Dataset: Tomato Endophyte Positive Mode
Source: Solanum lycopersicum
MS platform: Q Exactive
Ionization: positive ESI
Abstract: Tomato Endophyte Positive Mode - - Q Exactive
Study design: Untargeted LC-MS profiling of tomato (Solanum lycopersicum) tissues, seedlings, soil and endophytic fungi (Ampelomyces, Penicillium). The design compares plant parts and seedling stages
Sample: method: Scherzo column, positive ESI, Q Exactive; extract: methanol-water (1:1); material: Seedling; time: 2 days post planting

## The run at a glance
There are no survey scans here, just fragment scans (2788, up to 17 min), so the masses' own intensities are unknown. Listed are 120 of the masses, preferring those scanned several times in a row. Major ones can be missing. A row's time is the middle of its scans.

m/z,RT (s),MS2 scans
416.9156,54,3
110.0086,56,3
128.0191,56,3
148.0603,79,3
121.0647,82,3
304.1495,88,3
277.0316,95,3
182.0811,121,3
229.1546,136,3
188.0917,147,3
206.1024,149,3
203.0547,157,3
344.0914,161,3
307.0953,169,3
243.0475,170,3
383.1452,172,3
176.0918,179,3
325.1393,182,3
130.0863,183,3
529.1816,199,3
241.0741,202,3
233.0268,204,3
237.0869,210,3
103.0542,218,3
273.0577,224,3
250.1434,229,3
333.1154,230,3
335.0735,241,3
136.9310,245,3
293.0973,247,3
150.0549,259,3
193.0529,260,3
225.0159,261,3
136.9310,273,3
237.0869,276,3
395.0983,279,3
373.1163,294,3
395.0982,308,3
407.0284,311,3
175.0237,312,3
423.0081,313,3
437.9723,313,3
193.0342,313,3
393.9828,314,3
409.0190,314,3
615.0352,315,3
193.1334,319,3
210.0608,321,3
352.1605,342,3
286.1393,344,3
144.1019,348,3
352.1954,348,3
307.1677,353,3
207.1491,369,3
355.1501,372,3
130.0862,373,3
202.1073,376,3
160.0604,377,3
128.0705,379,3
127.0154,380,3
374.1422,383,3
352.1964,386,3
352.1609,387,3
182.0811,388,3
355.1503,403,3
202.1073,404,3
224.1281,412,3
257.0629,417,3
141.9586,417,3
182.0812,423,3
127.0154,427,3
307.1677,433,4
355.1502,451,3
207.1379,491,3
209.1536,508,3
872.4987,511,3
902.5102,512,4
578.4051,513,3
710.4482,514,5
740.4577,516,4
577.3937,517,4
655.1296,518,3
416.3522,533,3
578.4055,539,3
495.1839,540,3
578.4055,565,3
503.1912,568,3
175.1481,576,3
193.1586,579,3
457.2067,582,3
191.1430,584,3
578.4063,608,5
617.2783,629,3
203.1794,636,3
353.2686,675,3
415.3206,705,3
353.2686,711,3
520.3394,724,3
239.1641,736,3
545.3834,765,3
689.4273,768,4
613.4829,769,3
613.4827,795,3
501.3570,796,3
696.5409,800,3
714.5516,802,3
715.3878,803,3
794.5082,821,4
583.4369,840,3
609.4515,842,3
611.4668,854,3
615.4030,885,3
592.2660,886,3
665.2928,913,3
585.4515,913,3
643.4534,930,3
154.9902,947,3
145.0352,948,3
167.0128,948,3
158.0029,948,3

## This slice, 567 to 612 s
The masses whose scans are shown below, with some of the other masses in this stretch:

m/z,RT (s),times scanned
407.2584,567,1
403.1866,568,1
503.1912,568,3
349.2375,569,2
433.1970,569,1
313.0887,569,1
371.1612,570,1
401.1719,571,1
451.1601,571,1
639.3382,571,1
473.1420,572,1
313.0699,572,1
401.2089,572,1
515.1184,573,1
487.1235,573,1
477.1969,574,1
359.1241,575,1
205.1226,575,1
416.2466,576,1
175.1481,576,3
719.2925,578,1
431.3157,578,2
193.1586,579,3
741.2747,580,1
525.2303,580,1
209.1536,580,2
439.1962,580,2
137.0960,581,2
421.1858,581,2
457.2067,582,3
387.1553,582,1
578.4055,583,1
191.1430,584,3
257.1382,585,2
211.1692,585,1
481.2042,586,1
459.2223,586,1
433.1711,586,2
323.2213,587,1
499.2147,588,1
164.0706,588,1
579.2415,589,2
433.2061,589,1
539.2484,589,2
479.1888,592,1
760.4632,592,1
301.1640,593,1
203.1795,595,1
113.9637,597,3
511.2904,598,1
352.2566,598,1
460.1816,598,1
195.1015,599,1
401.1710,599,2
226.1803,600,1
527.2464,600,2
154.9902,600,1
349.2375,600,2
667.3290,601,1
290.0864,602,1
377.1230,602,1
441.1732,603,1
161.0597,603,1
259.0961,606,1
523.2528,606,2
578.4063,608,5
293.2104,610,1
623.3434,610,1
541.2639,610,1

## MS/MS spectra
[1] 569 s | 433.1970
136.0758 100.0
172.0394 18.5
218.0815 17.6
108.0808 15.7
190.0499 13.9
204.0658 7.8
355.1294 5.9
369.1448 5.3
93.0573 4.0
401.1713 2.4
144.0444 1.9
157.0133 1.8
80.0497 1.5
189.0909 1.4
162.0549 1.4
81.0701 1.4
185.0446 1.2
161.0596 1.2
Ion formula probably C22H29N2O7+. (p = 0.65).
Peak assignments: 369.1448 = C20H21N2O5+ | 355.1294 = C19H19N2O5+ | 218.0815 = C12H12NO3+ | 204.0658 = C11H10NO3+ | 190.0499 = C10H8NO3+ | 172.0394 = C10H6NO2+ | 136.0758 = C8H10NO+ | 108.0808 = C7H10N+

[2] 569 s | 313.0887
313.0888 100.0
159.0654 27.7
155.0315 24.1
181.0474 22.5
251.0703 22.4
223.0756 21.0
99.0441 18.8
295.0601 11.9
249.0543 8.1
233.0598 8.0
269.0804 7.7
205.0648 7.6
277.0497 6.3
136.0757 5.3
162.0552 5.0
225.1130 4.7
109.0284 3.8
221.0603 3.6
Ion formula probably C12H18NaO8+. This scan alone may not settle the call.

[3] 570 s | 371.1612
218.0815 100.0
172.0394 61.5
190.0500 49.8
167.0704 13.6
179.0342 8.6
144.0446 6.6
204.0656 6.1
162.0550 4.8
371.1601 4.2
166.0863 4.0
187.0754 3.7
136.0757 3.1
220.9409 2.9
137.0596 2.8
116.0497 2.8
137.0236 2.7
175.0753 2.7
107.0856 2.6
Tentative formulas, best first: C20H23N2O5+, score 0.14.

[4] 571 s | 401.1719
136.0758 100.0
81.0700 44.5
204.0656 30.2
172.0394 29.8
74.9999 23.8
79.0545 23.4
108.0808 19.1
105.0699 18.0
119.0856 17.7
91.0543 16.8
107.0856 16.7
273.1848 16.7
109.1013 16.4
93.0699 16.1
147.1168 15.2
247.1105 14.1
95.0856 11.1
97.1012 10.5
Small ions: 147.1168 C11H15+, 136.0758 C8H10NO+, 119.0856 C9H11+, 109.1013 C8H13+, 108.0808 C7H10N+, 107.0856 C8H11+, 105.0699 C8H9+, 97.1012 C7H13+, 95.0856 C7H11+, 93.0699 C7H9+, 91.0543 C7H7+, 81.0700 C6H9+, 79.0545 C6H7+. Commonly read as 136.0758 (tyrosine immonium), 91.0543 (benzyl or tropylium), though other structures fit.

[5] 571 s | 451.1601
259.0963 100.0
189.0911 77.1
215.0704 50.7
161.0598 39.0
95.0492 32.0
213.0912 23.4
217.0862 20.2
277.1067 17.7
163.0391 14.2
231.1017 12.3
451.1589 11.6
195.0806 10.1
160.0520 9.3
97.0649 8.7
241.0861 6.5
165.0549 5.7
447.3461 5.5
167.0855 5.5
The ion is C22H27O10+. (p = 0.99).
Peak assignments: 451.1589 = precursor | 277.1067 = C15H17O5+ | 259.0963 = C15H15O4+ | 241.0861 = C15H13O3+ | 231.1017 = C14H15O3+ | 217.0862 = C13H13O3+ | 215.0704 = C13H11O3+ | 213.0912 = C14H13O2+ | 195.0806 = C14H11O+ | 189.0911 = C12H13O2+ | 167.0855 = C13H11+ | 165.0549 = C9H9O3+ | 163.0391 = C9H7O3+ | 161.0598 = C10H9O2+ | 97.0649 = C6H9O+ | 95.0492 = C6H7O+

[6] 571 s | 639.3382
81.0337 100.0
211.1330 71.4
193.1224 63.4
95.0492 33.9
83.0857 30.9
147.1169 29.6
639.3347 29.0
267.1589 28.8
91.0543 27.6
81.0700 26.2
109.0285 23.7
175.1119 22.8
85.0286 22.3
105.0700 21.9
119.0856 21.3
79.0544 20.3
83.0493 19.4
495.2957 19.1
Ion formula probably C33H51O12+. (p = 0.81).
Peak assignments: 639.3347 = precursor | 495.2957 = C27H43O8+ | 267.1589 = C15H23O4+ | 211.1330 = C12H19O3+ | 193.1224 = C12H17O2+ | 175.1119 = C12H15O+ | 147.1169 = C11H15+ | 119.0856 = C9H11+ | 109.0285 = C6H5O2+ | 105.0700 = C8H9+ | 95.0492 = C6H7O+ | 91.0543 = C7H7+ | 85.0286 = C4H5O2+ | 83.0857 = C6H11+ | 83.0493 = C5H7O+ | 81.0700 = C6H9+ | 81.0337 = C5H5O+ | 79.0544 = C6H7+

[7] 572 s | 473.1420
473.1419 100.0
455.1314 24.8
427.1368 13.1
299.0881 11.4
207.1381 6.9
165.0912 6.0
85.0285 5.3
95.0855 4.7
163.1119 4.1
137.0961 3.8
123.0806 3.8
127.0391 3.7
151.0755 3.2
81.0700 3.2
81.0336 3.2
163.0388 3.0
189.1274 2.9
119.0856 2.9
C22H26NaO10+; most likely C22H26O10 as [M+Na]+. No structure assigned. (p = 0.97).
Peak assignments: 473.1419 = precursor | 455.1314 = C22H24NaO9+ loss of H2O | 427.1368 = C21H24NaO8+ loss of CH2O2 | 299.0881 = C15H16NaO5+ | 207.1381 = C13H19O2+ | 189.1274 = C13H17O+ | 165.0912 = C10H13O2+ | 163.1119 = C11H15O+ | 163.0388 = C9H7O3+ | 151.0755 = C9H11O2+ | 137.0961 = C9H13O+ | 127.0391 = C6H7O3+ | 123.0806 = C8H11O+ | 119.0856 = C9H11+ | 95.0855 = C7H11+ | 85.0285 = C4H5O2+ | 81.0700 = C6H9+ | 81.0336 = C5H5O+

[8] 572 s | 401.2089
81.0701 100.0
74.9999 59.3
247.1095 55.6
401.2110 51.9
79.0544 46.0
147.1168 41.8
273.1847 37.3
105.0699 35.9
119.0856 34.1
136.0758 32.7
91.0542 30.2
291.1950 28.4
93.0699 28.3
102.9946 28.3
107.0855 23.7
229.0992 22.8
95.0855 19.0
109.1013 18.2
Small ions: 147.1168 C11H15+, 136.0758 C8H10NO+, 119.0856 C9H11+, 109.1013 C8H13+, 107.0855 C8H11+, 105.0699 C8H9+, 95.0855 C7H11+, 93.0699 C7H9+, 91.0542 C7H7+, 81.0701 C6H9+, 79.0544 C6H7+. Commonly read as 136.0758 (tyrosine immonium), 91.0542 (benzyl or tropylium), though other structures fit. Tentative formulas, best first: C20H34O6P+, score 0.32.

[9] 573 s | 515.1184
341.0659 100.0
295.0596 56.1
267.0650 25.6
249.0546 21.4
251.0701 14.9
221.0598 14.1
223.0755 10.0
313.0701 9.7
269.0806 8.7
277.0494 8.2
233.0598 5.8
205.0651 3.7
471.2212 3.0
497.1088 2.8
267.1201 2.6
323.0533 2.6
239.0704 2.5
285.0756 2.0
C25H23O12+; most likely C25H22O12 as [M+H]+. No structure assigned. (p = 0.98).
Ranked candidates for C25H22O12 [M+H]+: 9% O=C(O)C1=CC(O)C(O)C(OC(=O)C2=Cc3cc(O)c(O)cc3C(c3ccc(O)c(O)c3)C2C(=O)O)C1 | 3% O=C(O)C=Cc1ccc(O)c2c1C(C(=O)OC1CC(C(=O)O)=CC(O)C1O)C(c1ccc(O)c(O)c1)O2 | 88% other
Peak assignments: 341.0659 = C18H13O7+ | 313.0701 = C17H13O6+ | 295.0596 = C17H11O5+ | 277.0494 = C17H9O4+ | 269.0806 = C16H13O4+ | 267.0650 = C16H11O4+ | 251.0701 = C16H11O3+ | 249.0546 = C16H9O3+ | 233.0598 = C16H9O2+ | 223.0755 = C15H11O2+ | 221.0598 = C15H9O2+

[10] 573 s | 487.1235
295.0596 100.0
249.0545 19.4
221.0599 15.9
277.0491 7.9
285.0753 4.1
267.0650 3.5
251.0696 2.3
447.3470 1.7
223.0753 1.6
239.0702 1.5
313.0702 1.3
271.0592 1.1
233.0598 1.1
C24H23O11+; most likely C24H22O11 as [M+H]+. No structure assigned. (p = 0.84).
Peak assignments: 295.0596 = C17H11O5+ | 285.0753 = C16H13O5+ | 277.0491 = C17H9O4+ | 249.0545 = C16H9O3+ | 221.0599 = C15H9O2+

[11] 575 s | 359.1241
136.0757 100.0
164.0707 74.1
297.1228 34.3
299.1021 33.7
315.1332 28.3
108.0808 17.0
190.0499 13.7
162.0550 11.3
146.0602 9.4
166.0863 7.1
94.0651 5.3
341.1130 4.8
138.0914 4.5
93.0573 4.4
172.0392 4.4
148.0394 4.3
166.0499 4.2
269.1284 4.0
Likely calcium adduct ion: CaC12H23N4O6+. (p = 0.51)

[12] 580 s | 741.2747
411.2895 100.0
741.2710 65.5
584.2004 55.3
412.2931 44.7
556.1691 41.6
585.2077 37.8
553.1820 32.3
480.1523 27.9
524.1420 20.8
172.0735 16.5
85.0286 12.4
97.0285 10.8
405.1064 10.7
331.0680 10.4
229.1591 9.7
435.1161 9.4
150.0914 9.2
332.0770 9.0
Small ions: 150.0914 C9H12NO+, 97.0285 C5H5O2+, 85.0286 C4H5O2+.

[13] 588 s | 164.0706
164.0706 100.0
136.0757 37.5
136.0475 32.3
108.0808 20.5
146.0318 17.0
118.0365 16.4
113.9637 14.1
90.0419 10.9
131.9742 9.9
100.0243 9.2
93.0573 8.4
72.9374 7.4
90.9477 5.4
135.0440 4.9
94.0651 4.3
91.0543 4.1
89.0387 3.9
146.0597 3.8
Ion formula probably C9H10NO2+.

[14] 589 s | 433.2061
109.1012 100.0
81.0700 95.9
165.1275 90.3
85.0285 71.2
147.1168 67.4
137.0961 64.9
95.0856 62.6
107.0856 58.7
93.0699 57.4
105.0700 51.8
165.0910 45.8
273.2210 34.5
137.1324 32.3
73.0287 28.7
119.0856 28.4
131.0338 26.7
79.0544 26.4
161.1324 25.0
The ion is C20H33O10+. (p = 0.95).
Peak assignments: 165.1275 = C11H17O+ | 165.0910 = C10H13O2+ | 161.1324 = C12H17+ | 147.1168 = C11H15+ | 137.1324 = C10H17+ | 137.0961 = C9H13O+ | 131.0338 = C5H7O4+ | 119.0856 = C9H11+ | 109.1012 = C8H13+ | 107.0856 = C8H11+ | 105.0700 = C8H9+ | 95.0856 = C7H11+ | 93.0699 = C7H9+ | 85.0285 = C4H5O2+ | 81.0700 = C6H9+ | 79.0544 = C6H7+ | 73.0287 = C3H5O2+

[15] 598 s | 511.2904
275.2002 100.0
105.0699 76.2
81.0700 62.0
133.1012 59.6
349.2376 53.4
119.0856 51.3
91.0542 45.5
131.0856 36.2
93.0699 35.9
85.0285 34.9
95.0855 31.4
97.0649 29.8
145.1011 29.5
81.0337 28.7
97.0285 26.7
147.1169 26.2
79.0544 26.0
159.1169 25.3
The ion is C27H43O9+. (p = 0.93).
Peak assignments: 349.2376 = C21H33O4+ | 275.2002 = C18H27O2+ | 159.1169 = C12H15+ | 147.1169 = C11H15+ | 145.1011 = C11H13+ | 133.1012 = C10H13+ | 131.0856 = C10H11+ | 119.0856 = C9H11+ | 105.0699 = C8H9+ | 97.0649 = C6H9O+ | 97.0285 = C5H5O2+ | 95.0855 = C7H11+ | 93.0699 = C7H9+ | 91.0542 = C7H7+ | 85.0285 = C4H5O2+ | 81.0700 = C6H9+ | 81.0337 = C5H5O+ | 79.0544 = C6H7+

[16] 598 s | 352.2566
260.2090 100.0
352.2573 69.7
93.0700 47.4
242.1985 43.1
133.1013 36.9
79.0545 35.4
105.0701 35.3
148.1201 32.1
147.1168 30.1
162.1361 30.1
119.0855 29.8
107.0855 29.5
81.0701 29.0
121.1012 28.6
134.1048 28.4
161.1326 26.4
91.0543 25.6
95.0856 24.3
Small ions: 147.1168 C11H15+, 133.1013 C10H13+, 121.1012 C9H13+, 119.0855 C9H11+, 107.0855 C8H11+, 105.0701 C8H9+, 95.0856 C7H11+, 93.0700 C7H9+, 91.0543 C7H7+, 81.0701 C6H9+, 79.0545 C6H7+. Commonly read as 91.0543 (benzyl or tropylium), though other structures fit.

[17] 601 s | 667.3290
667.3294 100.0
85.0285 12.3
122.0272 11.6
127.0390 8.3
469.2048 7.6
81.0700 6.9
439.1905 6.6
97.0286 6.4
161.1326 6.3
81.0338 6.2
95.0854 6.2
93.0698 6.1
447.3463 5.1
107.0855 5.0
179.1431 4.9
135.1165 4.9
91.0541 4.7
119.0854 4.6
Small ions: 161.1326 C12H17+, 135.1165 C10H15+, 127.0390 C6H7O3+, 119.0854 C9H11+, 107.0855 C8H11+, 97.0286 C5H5O2+, 95.0854 C7H11+, 93.0698 C7H9+, 91.0541 C7H7+, 85.0285 C4H5O2+, 81.0700 C6H9+, 81.0338 C5H5O+. Commonly read as 91.0541 (benzyl or tropylium), though other structures fit.

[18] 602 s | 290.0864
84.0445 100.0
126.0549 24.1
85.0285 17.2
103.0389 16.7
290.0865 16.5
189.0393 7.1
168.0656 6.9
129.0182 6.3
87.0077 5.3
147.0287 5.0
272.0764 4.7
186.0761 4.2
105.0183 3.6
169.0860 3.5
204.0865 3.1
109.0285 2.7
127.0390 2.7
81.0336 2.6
The ion is C11H16NO8+. (p = 0.98).
Peak assignments: 290.0865 = precursor | 272.0764 = C11H14NO7+ loss of H2O | 189.0393 = C7H9O6+ | 186.0761 = C8H12NO4+ | 168.0656 = C8H10NO3+ | 147.0287 = C5H7O5+ | 129.0182 = C5H5O4+ | 126.0549 = C6H8NO2+ | 103.0389 = C4H7O3+ | 87.0077 = C3H3O3+ | 85.0285 = C4H5O2+ | 84.0445 = C4H6NO+

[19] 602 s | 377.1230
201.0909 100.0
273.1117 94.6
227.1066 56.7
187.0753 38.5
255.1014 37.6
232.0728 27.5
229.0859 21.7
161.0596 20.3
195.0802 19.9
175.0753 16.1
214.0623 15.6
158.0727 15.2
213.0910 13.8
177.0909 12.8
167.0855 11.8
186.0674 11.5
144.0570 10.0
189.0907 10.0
C19H21O8+; most likely C19H20O8 as [M+H]+. No structure assigned. (p = 0.77).
Peak assignments: 273.1117 = C16H17O4+ | 255.1014 = C16H15O3+ | 232.0728 = C13H12O4+• | 229.0859 = C14H13O3+ | 227.1066 = C15H15O2+ | 214.0623 = C13H10O3+• | 213.0910 = C14H13O2+ | 201.0909 = C13H13O2+ | 195.0802 = C14H11O+ | 189.0907 = C12H13O2+ | 187.0753 = C12H11O2+ | 186.0674 = C12H10O2+• | 177.0909 = C11H13O2+ | 175.0753 = C11H11O2+ | 167.0855 = C13H11+ | 161.0596 = C10H9O2+ | 158.0727 = C11H10O+• | 144.0570 = C10H8O+•

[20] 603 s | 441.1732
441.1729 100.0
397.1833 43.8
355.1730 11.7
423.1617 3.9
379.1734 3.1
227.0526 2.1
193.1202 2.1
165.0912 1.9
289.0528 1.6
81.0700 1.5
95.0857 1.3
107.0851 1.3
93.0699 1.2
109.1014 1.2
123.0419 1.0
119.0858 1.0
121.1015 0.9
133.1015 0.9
C19H30NaO10+; most likely C19H30O10 as [M+Na]+. No structure assigned. (p = 0.96).
Ranked candidates for C19H30O10 [M+Na]+: 12% CC(C)C1=CC(OC2OC(COC(=O)CC(=O)O)C(O)C(O)C2O)C(C)(O)CC1 | 8% C=CC(C)(O)CCC=C(C)COC1OC(COC(=O)CC(=O)O)C(O)C(O)C1O (in silico) | 80% other
Peak assignments: 441.1729 = precursor | 423.1617 = C19H28NaO9+ loss of H2O | 397.1833 = C18H30NaO8+ loss of CO2 | 379.1734 = C18H28NaO7+ loss of CH2O3 | 355.1730 = C16H28NaO7+ loss of C3H2O3 | 227.0526 = C8H12NaO6+ | 193.1202 = C10H18NaO2+ | 165.0912 = C10H13O2+

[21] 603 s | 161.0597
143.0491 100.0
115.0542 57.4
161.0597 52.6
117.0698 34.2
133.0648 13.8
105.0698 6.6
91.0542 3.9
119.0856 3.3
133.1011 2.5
The ion is C10H9O2+. (p = 1.00).
Peak assignments: 161.0597 = precursor | 143.0491 = C10H7O+ loss of H2O | 133.0648 = C9H9O+ loss of CO | 117.0698 = C9H9+ loss of CO2 | 115.0542 = C9H7+ loss of CH2O2 | 105.0698 = C8H9+ loss of C2O2

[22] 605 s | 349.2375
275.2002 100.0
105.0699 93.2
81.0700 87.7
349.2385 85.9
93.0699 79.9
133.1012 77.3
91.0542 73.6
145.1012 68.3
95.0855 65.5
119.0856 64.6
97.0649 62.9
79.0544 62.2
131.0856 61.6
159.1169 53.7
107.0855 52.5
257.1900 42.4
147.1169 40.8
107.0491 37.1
The ion is C21H33O4+. (p = 1.00).
Ranked candidates for C21H34O5 [M+H-H2O]+: 38% CCC=CCC1C(=O)C=CC1CCCCCCCC(=O)OCC(O)CO | 62% other
Peak assignments: 349.2385 = precursor | 275.2002 = C18H27O2+ loss of C3H6O2 | 257.1900 = C18H25O+ loss of C3H8O3 | 159.1169 = C12H15+ | 147.1169 = C11H15+ | 145.1012 = C11H13+ | 133.1012 = C10H13+ | 131.0856 = C10H11+ | 119.0856 = C9H11+ | 107.0855 = C8H11+ | 107.0491 = C7H7O+ | 105.0699 = C8H9+ | 97.0649 = C6H9O+ | 95.0855 = C7H11+ | 93.0699 = C7H9+ | 91.0542 = C7H7+ | 81.0700 = C6H9+ | 79.0544 = C6H7+

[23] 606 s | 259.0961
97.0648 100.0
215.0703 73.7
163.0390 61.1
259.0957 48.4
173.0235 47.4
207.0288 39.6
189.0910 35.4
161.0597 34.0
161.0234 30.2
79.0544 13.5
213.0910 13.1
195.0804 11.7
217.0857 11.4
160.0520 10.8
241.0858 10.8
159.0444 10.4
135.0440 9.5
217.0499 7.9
The ion is C15H15O4+. (p = 0.98).
Peak assignments: 259.0957 = precursor | 241.0858 = C15H13O3+ loss of H2O | 217.0857 = C13H13O3+ loss of C2H2O | 217.0499 = C12H9O4+ loss of C3H6 | 215.0703 = C13H11O3+ loss of C2H4O | 213.0910 = C14H13O2+ loss of CH2O2 | 195.0804 = C14H11O+ loss of CH2O2 + H2O | 189.0910 = C12H13O2+ loss of C3H2O2 | 163.0390 = C9H7O3+ loss of C6H8O | 161.0597 = C10H9O2+ loss of C5H6O2 | 161.0234 = C9H5O3+ loss of C6H10O | 160.0520 = C10H8O2+• | 159.0444 = C10H7O2+ | 135.0440 = C8H7O2+ | 97.0648 = C6H9O+ | 79.0544 = C6H7+

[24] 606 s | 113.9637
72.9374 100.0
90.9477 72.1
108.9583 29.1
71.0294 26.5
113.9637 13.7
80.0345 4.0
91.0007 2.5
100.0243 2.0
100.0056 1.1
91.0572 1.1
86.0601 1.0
Likely iron adduct ion: FeC2H4NO+. (p = 0.97)

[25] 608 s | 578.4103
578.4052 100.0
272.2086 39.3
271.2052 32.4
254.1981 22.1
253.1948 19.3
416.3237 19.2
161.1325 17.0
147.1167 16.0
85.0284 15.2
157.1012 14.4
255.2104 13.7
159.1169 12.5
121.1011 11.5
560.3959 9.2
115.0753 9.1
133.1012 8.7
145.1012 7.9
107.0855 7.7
Small ions: 161.1325 C12H17+, 159.1169 C12H15+, 157.1012 C12H13+, 147.1167 C11H15+, 145.1012 C11H13+, 133.1012 C10H13+, 121.1011 C9H13+, 115.0753 C6H11O2+, 107.0855 C8H11+, 85.0284 C4H5O2+.

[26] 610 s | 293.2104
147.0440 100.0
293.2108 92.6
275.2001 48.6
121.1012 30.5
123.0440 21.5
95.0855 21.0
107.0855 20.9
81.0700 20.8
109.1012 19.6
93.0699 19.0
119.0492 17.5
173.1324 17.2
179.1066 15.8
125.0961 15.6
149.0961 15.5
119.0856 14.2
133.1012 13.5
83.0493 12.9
The ion is C18H29O3+. (p = 0.99).
Peak assignments: 293.2108 = precursor | 275.2001 = C18H27O2+ loss of H2O | 179.1066 = C11H15O2+ | 173.1324 = C13H17+ | 149.0961 = C10H13O+ | 147.0440 = C9H7O2+ | 133.1012 = C10H13+ | 125.0961 = C8H13O+ | 123.0440 = C7H7O2+ | 121.1012 = C9H13+ | 119.0856 = C9H11+ | 119.0492 = C8H7O+ | 109.1012 = C8H13+ | 107.0855 = C8H11+ | 95.0855 = C7H11+ | 93.0699 = C7H9+ | 83.0493 = C5H7O+ | 81.0700 = C6H9+

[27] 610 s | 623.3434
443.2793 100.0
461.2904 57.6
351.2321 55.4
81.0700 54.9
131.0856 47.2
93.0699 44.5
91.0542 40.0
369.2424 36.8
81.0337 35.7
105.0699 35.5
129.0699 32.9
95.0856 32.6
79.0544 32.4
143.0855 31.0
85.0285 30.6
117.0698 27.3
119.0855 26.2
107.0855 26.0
The ion is C33H51O11+. (p = 0.99).
Peak assignments: 461.2904 = C27H41O6+ | 443.2793 = C27H39O5+ | 369.2424 = C24H33O3+ | 351.2321 = C24H31O2+ | 143.0855 = C11H11+ | 131.0856 = C10H11+ | 129.0699 = C10H9+ | 119.0855 = C9H11+ | 117.0698 = C9H9+ | 107.0855 = C8H11+ | 105.0699 = C8H9+ | 95.0856 = C7H11+ | 93.0699 = C7H9+ | 91.0542 = C7H7+ | 85.0285 = C4H5O2+ | 81.0700 = C6H9+ | 81.0337 = C5H5O+ | 79.0544 = C6H7+

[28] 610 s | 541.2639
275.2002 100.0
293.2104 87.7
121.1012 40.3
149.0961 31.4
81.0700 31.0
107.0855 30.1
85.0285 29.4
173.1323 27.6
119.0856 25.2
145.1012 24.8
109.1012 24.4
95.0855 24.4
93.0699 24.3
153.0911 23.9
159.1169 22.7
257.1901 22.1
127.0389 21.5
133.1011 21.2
C27H41O11+; most likely C27H40O11 as [M+H]+. No structure assigned. (p = 0.80).
Peak assignments: 293.2104 = C18H29O3+ | 275.2002 = C18H27O2+ | 257.1901 = C18H25O+ | 173.1323 = C13H17+ | 159.1169 = C12H15+ | 153.0911 = C9H13O2+ | 149.0961 = C10H13O+ | 145.1012 = C11H13+ | 133.1011 = C10H13+ | 127.0389 = C6H7O3+ | 121.1012 = C9H13+ | 119.0856 = C9H11+ | 109.1012 = C8H13+ | 107.0855 = C8H11+ | 95.0855 = C7H11+ | 93.0699 = C7H9+ | 85.0285 = C4H5O2+ | 81.0700 = C6H9+

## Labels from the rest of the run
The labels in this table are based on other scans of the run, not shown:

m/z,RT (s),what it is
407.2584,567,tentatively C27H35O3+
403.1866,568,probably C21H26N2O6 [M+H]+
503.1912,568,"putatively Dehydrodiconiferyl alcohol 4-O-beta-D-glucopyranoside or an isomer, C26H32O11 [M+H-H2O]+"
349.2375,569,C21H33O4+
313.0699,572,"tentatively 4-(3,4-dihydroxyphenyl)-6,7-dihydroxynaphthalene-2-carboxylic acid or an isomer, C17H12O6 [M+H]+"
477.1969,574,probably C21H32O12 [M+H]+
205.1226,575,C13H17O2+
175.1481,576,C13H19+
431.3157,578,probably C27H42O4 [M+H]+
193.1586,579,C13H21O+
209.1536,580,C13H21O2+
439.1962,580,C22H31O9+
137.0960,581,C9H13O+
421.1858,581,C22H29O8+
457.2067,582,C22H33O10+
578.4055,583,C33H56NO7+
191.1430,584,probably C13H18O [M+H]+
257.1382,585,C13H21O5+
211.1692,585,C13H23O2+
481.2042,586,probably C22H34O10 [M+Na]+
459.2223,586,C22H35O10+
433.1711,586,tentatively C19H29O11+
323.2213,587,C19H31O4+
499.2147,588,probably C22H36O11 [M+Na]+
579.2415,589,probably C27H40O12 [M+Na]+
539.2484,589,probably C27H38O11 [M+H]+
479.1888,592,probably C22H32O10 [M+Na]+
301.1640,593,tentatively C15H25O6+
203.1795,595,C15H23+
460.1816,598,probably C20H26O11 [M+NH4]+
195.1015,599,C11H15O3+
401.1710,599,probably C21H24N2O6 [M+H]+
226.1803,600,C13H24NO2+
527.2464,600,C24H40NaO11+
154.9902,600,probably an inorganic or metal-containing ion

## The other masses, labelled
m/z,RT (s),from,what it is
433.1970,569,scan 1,tentatively C22H29N2O7+
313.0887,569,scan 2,tentatively C12H18NaO8+
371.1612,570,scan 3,unassigned
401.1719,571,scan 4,unassigned
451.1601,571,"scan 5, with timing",probably [M+H]+ of the molecule that gives 473.1420 (C22H26O10)
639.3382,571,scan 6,tentatively C33H51O12+
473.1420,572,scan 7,probably C22H26O10 [M+Na]+
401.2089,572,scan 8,unassigned
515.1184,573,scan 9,probably C25H22O12 [M+H]+
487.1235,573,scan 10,probably C24H22O11 [M+H]+
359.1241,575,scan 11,probably a calcium adduct ion
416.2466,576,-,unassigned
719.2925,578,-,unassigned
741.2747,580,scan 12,unassigned
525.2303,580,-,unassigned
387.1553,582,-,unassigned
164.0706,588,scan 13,tentatively C9H10NO2+
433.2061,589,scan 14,C20H33O10+
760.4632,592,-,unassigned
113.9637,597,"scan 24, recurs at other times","probably an iron adduct ion (perhaps background, or a peak's tail)"
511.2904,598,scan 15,C27H43O9+
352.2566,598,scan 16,unassigned
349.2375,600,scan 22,C21H33O4+
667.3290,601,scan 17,unassigned
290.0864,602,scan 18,C11H16NO8+
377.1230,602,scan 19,probably C19H20O8 [M+H]+
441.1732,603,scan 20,probably C19H30O10 [M+Na]+
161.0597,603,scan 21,C10H9O2+
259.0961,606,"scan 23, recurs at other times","C15H15O4+ (perhaps background, or a peak's tail)"
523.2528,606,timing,probably [M+H-H2O]+ of the molecule that gives 541.2639 (C27H40O11)
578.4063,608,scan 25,unassigned
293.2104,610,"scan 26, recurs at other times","C18H29O3+ (perhaps background, or a peak's tail)"
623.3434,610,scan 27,C33H51O11+
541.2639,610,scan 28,probably C27H40O11 [M+H]+

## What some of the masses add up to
- At 572 s, 2 masses probably come from one molecule, C22H26O10: 473.1420 [M+Na]+ and 451.1601 [M+H]+.
- At 610 s, 2 masses probably come from one molecule, C27H40O11: 541.2639 [M+H]+ and 523.2528 [M+H-H2O]+.